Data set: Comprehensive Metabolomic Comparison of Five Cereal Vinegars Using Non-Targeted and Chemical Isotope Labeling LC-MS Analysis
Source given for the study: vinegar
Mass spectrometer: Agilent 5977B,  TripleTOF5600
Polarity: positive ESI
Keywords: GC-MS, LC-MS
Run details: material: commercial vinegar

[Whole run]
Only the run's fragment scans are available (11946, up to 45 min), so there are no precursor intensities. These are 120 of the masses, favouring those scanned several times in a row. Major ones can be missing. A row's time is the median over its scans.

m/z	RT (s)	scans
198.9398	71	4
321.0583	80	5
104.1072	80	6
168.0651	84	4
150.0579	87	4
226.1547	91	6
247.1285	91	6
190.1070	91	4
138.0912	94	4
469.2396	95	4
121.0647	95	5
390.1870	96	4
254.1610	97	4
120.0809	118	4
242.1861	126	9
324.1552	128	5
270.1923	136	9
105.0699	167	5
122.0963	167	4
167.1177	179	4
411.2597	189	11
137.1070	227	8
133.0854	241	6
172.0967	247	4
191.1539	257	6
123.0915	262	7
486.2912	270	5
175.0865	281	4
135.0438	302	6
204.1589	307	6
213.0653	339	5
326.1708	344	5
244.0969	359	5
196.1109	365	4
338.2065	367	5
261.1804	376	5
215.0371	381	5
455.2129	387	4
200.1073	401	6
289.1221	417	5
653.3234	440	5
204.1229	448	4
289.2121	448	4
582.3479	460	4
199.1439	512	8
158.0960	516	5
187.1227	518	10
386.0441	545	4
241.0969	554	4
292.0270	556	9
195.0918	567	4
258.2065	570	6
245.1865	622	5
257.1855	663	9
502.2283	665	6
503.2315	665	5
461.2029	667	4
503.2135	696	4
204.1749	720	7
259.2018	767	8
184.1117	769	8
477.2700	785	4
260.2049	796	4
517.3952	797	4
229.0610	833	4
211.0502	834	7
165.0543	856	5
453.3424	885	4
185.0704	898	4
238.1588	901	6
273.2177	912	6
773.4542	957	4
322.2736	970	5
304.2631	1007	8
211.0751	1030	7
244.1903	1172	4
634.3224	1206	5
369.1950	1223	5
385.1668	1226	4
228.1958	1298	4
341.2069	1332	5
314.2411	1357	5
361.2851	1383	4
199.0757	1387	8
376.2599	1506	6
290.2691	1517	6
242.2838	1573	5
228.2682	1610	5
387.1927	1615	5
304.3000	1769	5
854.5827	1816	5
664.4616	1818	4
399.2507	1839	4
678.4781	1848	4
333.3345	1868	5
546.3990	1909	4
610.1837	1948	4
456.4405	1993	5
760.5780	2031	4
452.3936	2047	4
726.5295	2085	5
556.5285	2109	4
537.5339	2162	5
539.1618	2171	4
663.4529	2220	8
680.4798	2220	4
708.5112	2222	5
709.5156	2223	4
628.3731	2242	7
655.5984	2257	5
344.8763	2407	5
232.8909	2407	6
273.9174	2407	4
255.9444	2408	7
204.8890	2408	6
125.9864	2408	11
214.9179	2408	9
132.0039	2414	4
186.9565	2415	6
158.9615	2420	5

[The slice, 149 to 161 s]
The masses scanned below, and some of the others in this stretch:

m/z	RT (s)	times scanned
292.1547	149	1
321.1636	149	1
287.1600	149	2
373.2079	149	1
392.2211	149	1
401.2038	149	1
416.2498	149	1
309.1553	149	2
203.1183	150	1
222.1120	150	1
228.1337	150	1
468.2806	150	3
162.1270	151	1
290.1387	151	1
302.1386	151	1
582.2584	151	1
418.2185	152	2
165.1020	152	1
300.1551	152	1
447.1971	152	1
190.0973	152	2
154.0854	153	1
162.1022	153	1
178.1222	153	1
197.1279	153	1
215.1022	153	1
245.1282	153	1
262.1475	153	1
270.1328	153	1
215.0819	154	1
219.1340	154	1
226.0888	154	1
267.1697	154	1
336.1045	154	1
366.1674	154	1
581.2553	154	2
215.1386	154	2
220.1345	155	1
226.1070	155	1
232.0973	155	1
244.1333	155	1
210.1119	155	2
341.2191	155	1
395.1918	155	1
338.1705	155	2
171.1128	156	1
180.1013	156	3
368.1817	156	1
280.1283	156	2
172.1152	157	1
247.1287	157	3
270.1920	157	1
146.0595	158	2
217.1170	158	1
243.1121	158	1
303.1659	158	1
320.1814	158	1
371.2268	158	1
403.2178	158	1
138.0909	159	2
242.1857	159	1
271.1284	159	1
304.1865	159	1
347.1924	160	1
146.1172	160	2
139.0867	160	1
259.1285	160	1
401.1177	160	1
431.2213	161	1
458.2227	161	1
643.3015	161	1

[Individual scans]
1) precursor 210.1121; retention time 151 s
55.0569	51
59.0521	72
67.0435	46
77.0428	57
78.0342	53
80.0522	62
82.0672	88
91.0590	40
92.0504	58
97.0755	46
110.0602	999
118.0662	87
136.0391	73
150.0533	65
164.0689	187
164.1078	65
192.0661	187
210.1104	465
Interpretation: Ion C11H16NO3+, likely [M+H]+ of C11H15NO3; structure open. Estimated probability 0.98.
Peak formulas, by exact mass: 78.0342 C5H4N+; 92.0504 C6H6N+; 110.0602 C6H8NO+; 118.0662 C8H8N+ (loss of C3H8O3); 136.0391 C7H6NO2+ (loss of C4H10O); 164.1078 C10H14NO+ (loss of CH2O2)

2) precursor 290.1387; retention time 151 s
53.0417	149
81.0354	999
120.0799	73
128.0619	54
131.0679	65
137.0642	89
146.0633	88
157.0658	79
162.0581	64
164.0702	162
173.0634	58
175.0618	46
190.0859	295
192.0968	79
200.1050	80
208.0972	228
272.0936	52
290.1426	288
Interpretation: Ion C16H20NO4+, likely [M+H]+ of C16H19NO4; structure open.

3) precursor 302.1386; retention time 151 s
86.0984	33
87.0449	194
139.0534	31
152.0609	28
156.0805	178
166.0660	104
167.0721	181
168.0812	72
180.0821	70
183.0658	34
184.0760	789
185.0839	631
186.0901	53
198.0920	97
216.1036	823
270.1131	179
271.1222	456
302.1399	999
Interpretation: C17H20NO4+ fits the precursor's mass; [M+H]+ of C17H19NO4. Structure not assigned.
Peak formulas, by exact mass: 87.0449 C4H7O2+; 156.0805 C11H10N+; 166.0660 C12H8N+; 168.0812 C12H10N+; 180.0821 C13H10N+; 183.0658 C9H11O4+; 184.0760 C12H10NO+; 185.0839 C12H11NO+•; 198.0920 C13H12NO+; 216.1036 C13H14NO2+ (loss of C4H6O2); 270.1131 C16H16NO3+ (loss of CH4O); 271.1222 C16H17NO3+•; 302.1399 C17H20NO4+ (precursor)

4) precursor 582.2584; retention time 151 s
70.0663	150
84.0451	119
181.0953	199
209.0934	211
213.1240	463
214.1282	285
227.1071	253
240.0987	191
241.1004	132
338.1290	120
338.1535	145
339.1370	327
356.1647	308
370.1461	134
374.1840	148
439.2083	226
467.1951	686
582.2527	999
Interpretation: Ion C25H37N6O10+, likely [M+H]+ of C25H36N6O10; structure open. The selected precursor is its M+1 isotope peak. Estimated probability 0.85.

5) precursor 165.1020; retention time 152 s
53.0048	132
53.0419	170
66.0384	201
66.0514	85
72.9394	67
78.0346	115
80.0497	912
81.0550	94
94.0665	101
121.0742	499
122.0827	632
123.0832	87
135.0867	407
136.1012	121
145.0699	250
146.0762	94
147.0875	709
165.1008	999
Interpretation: Fragments with one fitting formula: 94.0665 C6H8N+, 80.0497 C5H6N+, 78.0346 C5H4N+. No formula scored well. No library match.

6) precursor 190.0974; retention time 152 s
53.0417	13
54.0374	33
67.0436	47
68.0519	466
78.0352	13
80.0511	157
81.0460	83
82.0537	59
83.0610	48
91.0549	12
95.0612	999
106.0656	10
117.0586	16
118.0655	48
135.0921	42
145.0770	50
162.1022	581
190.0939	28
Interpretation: Ion C10H12N3O+, likely [M+H]+ of C10H11N3O; structure open. Estimated probability 0.99.
Peak formulas, by exact mass: 81.0460 C4H5N2+; 83.0610 C4H7N2+; 95.0612 C5H7N2+ (loss of C5H5NO); 118.0655 C8H8N+ (loss of C2H4N2O); 135.0921 C8H11N2+ (loss of C2HNO); 145.0770 C9H9N2+ (loss of CH3NO); 162.1022 C9H12N3+ (loss of CO)
Ranked candidates for C10H11N3O [M+H]+: O=Cc1ccn(CCc2cnc[nH]2)c1 (in silico): 6%; O=Cc1cccn1CCc1cnc[nH]1 (in silico): 5%; other: 89%

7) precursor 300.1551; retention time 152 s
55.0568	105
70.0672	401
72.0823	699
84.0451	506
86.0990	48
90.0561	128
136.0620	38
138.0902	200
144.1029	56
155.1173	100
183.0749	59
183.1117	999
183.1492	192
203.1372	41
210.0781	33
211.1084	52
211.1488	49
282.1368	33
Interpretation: Composition C13H22N3O5+; not identified further. This ion alone may not settle the call.

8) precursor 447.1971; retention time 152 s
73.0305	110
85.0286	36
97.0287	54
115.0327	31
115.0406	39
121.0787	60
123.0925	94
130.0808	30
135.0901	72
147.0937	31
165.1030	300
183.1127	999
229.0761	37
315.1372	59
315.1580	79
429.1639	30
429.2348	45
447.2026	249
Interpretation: Best ion formula, uncertain: C19H31N2O10+. Estimated probability 0.55.
Peak formulas, by exact mass: 97.0287 C5H5O2+; 123.0925 C7H11N2+; 165.1030 C9H13N2O+; 183.1127 C9H15N2O2+; 315.1580 C14H23N2O6+; 447.2026 C19H31N2O10+ (precursor)

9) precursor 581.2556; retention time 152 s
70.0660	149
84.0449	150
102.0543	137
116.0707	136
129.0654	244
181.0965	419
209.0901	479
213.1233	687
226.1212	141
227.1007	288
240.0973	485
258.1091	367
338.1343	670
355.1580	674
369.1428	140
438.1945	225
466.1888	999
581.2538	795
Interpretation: Ion C25H37N6O10+, likely [M+H]+ of C25H36N6O10; structure open. Estimated probability 0.98. Class: Polypeptides.
Peak formulas, by exact mass: 70.0660 C4H8N+; 84.0449 C4H6NO+; 102.0543 C4H8NO2+; 116.0707 C5H10NO2+; 129.0654 C5H9N2O2+; 213.1233 C10H17N2O3+; 258.1091 C10H16N3O5+; 338.1343 C15H20N3O6+; 438.1945 C16H30N4O10+•; 466.1888 C24H26N4O6+•; 581.2538 C25H37N6O10+ (precursor)

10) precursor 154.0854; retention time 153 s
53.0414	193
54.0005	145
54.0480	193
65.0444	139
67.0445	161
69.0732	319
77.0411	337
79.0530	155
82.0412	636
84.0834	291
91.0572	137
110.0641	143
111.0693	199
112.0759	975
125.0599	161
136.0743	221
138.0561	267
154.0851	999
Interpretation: Precursor loses H2O to 136.0743, C2H2O to 112.0759, C2H5NO2 to 79.0530. Fragments with one fitting formula: 138.0561 C7H8NO2+. No formula scored well. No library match.

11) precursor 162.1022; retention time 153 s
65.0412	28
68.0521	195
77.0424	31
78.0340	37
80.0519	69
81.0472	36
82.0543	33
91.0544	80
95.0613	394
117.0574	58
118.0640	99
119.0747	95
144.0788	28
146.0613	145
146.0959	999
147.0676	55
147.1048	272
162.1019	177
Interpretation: Composition C9H12N3+; not identified further. A better scan would help confirm this. Some main peaks are unassigned, so the spectrum may be mixed.

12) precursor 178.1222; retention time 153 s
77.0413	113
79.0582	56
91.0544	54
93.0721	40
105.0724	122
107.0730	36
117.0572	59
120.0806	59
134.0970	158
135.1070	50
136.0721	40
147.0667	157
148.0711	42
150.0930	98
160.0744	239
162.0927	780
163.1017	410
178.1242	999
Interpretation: Best ion formula, uncertain: C11H16NO+. The call may need more than this one scan.

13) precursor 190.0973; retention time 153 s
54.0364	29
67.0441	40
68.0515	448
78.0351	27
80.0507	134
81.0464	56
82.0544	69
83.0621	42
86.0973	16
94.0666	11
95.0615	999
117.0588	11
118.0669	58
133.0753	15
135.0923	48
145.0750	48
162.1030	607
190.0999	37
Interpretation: Ion C10H12N3O+, likely [M+H]+ of C10H11N3O; structure open. Estimated probability 0.99.
Peak formulas, by exact mass: 80.0507 C5H6N+; 95.0615 C5H7N2+ (loss of C5H5NO); 135.0923 C8H11N2+ (loss of C2HNO); 162.1030 C9H12N3+ (loss of CO); 190.0999 C10H12N3O+ (precursor)
Ranked candidates for C10H11N3O [M+H]+: O=Cc1ccn(CCc2cnc[nH]2)c1 (in silico): 6%; O=Cc1cccn1CCc1cnc[nH]1 (in silico): 5%; other: 89%

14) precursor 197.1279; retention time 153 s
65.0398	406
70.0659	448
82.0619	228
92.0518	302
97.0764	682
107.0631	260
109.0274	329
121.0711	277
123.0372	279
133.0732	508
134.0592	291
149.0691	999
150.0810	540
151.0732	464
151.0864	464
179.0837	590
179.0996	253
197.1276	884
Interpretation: Best ion formula, uncertain: C10H17N2O2+. Some main peaks are unassigned, so the spectrum may be mixed.

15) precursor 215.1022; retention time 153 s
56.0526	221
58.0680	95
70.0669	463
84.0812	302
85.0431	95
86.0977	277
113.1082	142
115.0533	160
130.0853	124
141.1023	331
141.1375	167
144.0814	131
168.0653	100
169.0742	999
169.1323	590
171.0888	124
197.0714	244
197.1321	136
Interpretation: Best ion formula, uncertain: C9H15N2O4+.

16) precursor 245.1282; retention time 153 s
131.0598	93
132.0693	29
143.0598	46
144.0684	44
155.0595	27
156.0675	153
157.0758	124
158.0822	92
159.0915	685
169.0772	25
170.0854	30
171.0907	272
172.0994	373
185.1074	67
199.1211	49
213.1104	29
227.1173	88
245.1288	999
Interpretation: Ion C14H17N2O2+, likely [M+H]+ of C14H16N2O2; structure open. Estimated probability 0.84.
Peak formulas, by exact mass: 131.0598 C8H7N2+; 143.0598 C9H7N2+; 156.0675 C10H8N2+•; 157.0758 C10H9N2+ (loss of C4H8O2); 159.0915 C10H11N2+ (loss of C4H6O2); 172.0994 C11H12N2+•; 185.1074 C12H13N2+ (loss of C2H4O2); 227.1173 C14H15N2O+ (loss of H2O); 245.1288 C14H17N2O2+ (precursor)

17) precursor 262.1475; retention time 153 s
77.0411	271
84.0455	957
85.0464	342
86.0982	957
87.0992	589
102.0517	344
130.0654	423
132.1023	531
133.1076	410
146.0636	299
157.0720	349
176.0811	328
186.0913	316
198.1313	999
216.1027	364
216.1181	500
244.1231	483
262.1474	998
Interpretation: Precursor loses CH2O2 + H2O to 198.1313. Fragments with one fitting formula: 84.0455 C4H6NO+. No formula scored well. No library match.

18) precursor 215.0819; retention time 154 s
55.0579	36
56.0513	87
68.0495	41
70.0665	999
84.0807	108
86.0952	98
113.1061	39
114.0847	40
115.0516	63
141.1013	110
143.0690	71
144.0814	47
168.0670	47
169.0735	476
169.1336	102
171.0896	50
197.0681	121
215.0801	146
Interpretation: Best ion formula, uncertain: C12H11N2O2+. The call may need more than this one scan.

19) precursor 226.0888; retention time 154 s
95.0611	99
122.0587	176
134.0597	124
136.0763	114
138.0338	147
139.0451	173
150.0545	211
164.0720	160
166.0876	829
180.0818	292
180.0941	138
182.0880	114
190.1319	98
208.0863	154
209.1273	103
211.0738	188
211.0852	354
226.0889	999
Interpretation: Ion C11H16NO2S+, likely [M+H]+ of C11H15NO2S; structure open.

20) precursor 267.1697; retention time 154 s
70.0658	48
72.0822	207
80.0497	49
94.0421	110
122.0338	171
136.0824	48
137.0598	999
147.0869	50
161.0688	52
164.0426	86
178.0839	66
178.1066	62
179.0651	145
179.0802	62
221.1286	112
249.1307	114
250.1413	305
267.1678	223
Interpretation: Ion C14H23N2O3+, likely [M+H]+ of C14H22N2O3; structure open. Estimated probability 0.90.
Peak formulas, by exact mass: 70.0658 C4H8N+; 80.0497 C5H6N+; 94.0421 C6H6O+•; 137.0598 C8H9O2+; 221.1286 C12H17N2O2+ (loss of C2H6O); 267.1678 C14H23N2O3+ (precursor)
Ranked candidates for C14H22N2O3 [M+H]+: COc1cc(CCC(=O)NCCCCN)ccc1O: 37%; CCCC(N)C(=O)N(C)Cc1ccc(O)c(OC)c1: 3%; other: 60%

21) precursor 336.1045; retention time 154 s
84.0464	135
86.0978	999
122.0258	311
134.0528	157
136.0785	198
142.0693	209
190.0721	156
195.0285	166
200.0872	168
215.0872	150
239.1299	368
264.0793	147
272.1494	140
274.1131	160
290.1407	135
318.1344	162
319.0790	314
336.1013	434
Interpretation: Precursor loses NH3 to 319.0790. No formula scored well. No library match.

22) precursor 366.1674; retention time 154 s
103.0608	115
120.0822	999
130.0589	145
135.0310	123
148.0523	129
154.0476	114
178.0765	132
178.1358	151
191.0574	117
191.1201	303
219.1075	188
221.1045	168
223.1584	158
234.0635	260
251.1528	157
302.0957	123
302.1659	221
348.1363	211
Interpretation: Best ion formula, uncertain: C17H24N3O6+. A better scan would help confirm this. Estimated probability 0.64.
Peak formulas, by exact mass: 120.0822 C8H10N+; 135.0310 C7H5NO2+•; 148.0523 C9H8O2+•; 178.1358 C12H18O+•; 191.0574 C10H9NO3+•; 221.1045 C12H15NO3+•; 223.1584 C13H21NO2+•; 234.0635 C11H10N2O4+•; 251.1528 C14H21NO3+•
Ranked candidates for C17H23N3O6 [M+H]+: Ala-Phe-Glu, CC(N)C(=O)NC(Cc1ccccc1)C(=O)NC(CCC(=O)O)C(=O)O: 7%; Phe-Ala-Glu, CC(NC(=O)C(N)Cc1ccccc1)C(=O)NC(CCC(=O)O)C(=O)O: 4%; other: 89%

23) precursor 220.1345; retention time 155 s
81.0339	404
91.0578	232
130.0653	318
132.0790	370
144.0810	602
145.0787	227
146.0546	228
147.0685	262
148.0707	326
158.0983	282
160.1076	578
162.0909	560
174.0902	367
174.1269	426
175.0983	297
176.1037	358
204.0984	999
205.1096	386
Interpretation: Fragments with one fitting formula: 144.0810 C10H10N+, 130.0653 C9H8N+. No formula scored well. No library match.

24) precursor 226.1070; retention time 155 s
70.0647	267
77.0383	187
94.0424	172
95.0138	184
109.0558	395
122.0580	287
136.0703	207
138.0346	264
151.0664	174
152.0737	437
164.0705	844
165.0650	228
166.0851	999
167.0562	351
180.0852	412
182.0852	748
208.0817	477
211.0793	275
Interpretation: Ion C11H16NO4+, likely [M+H]+ of C11H15NO4; structure open.

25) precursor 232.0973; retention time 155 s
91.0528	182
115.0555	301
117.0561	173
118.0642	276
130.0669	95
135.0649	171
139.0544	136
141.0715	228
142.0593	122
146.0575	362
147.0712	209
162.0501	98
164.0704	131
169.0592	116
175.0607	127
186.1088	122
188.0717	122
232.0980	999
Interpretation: Composition C13H14NO3+; not identified further. A better scan would help confirm this.

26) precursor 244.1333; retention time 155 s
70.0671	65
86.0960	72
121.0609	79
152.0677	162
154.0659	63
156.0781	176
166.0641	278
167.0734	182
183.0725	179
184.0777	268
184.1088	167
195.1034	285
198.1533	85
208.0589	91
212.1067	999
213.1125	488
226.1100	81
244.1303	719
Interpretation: Fragments with one fitting formula: 86.0960 C5H12N+. No formula scored well. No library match.

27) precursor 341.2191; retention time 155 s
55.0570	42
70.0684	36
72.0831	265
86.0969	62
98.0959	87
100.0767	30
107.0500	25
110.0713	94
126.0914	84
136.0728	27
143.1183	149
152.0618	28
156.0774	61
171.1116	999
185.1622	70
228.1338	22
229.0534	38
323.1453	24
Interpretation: Composition C16H29N4O4+; not identified further.

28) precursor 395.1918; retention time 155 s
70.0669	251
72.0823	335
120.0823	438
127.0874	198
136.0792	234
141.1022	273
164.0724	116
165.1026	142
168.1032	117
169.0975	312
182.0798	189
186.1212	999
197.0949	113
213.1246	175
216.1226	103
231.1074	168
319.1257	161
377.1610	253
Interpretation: Best ion formula, uncertain: C18H27N4O6+.

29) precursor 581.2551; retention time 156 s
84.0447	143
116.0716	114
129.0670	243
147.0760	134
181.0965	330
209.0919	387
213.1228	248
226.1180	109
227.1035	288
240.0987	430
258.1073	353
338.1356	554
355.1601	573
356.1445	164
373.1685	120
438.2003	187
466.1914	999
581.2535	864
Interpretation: Ion C25H37N6O10+, likely [M+H]+ of C25H36N6O10; structure open. Estimated probability 0.97.
Peak formulas, by exact mass: 84.0447 C4H6NO+; 116.0716 C5H10NO2+; 129.0670 C5H9N2O2+; 147.0760 C5H11N2O3+; 209.0919 C10H13N2O3+; 240.0987 C10H14N3O4+; 338.1356 C15H20N3O6+; 466.1914 C20H28N5O8+; 581.2535 C25H37N6O10+ (precursor)

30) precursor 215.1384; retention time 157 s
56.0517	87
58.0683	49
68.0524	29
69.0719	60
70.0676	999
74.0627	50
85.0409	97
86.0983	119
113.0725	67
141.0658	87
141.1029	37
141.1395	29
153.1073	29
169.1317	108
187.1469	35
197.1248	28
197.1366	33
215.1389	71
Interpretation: Composition C10H19N2O3+; not identified further. A better scan would help confirm this. Some main peaks are unassigned, so the spectrum may be mixed.

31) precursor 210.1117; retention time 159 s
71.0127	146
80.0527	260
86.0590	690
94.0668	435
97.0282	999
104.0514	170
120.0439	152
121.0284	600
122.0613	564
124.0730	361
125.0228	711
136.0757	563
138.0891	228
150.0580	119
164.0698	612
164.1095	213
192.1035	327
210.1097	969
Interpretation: Precursor loses C2H6O to 164.0698. Fragments with one fitting formula: 71.0127 C3H3O2+. No formula scored well. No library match.

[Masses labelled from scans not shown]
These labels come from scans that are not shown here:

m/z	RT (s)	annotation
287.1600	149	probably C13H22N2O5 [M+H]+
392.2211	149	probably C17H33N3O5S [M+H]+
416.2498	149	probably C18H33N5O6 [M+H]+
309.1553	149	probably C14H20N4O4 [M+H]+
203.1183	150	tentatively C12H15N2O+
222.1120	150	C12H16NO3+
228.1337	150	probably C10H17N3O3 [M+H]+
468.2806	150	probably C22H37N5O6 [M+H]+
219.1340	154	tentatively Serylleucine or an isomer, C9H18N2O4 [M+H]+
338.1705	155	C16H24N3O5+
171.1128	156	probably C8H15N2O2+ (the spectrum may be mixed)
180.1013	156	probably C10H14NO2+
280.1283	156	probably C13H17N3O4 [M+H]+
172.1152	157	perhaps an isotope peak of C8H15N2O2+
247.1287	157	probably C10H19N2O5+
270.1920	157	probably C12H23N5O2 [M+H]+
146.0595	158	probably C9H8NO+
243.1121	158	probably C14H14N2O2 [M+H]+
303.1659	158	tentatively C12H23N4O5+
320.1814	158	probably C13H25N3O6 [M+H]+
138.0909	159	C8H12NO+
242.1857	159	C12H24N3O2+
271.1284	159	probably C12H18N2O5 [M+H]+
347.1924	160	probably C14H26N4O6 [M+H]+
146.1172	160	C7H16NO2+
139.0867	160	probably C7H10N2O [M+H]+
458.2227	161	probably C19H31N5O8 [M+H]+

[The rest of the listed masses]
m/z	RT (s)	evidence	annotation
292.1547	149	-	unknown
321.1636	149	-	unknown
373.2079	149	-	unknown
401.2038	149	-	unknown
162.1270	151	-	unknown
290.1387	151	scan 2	probably C16H19NO4 [M+H]+
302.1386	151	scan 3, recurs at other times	probably C17H19NO4 [M+H]+ (perhaps background, or a peak's tail)
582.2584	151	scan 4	perhaps an isotope peak of C25H37N6O10+
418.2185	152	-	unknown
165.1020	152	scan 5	unknown
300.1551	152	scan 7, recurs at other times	probably C13H22N3O5+ (perhaps background, or a peak's tail)
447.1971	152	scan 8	tentatively C19H31N2O10+
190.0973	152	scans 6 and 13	probably C10H11N3O [M+H]+
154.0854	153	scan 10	unknown
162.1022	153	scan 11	probably C9H12N3+ (the spectrum may be mixed)
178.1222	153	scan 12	tentatively C11H16NO+
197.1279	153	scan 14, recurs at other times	tentatively C10H17N2O2+ (the spectrum may be mixed) (perhaps background, or a peak's tail)
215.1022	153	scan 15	tentatively C9H15N2O4+
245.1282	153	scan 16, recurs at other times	probably C14H16N2O2 [M+H]+ (perhaps background, or a peak's tail)
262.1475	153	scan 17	unknown
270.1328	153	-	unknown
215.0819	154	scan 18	tentatively C12H11N2O2+
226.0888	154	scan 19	probably C11H15NO2S [M+H]+
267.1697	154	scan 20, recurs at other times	probably C14H22N2O3 [M+H]+ (perhaps background, or a peak's tail)
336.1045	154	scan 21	unknown
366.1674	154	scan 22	tentatively C17H24N3O6+
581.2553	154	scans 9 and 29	probably C25H36N6O10 [M+H]+
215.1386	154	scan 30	probably C10H19N2O3+ (the spectrum may be mixed)
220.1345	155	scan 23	unknown
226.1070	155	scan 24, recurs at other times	probably C11H15NO4 [M+H]+ (perhaps background, or a peak's tail)
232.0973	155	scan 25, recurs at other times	probably C13H14NO3+ (perhaps background, or a peak's tail)
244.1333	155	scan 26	unknown
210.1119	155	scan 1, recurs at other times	probably C11H15NO3 [M+H]+ (perhaps background, or a peak's tail)
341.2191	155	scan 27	probably C16H29N4O4+
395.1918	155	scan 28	tentatively C18H27N4O6+
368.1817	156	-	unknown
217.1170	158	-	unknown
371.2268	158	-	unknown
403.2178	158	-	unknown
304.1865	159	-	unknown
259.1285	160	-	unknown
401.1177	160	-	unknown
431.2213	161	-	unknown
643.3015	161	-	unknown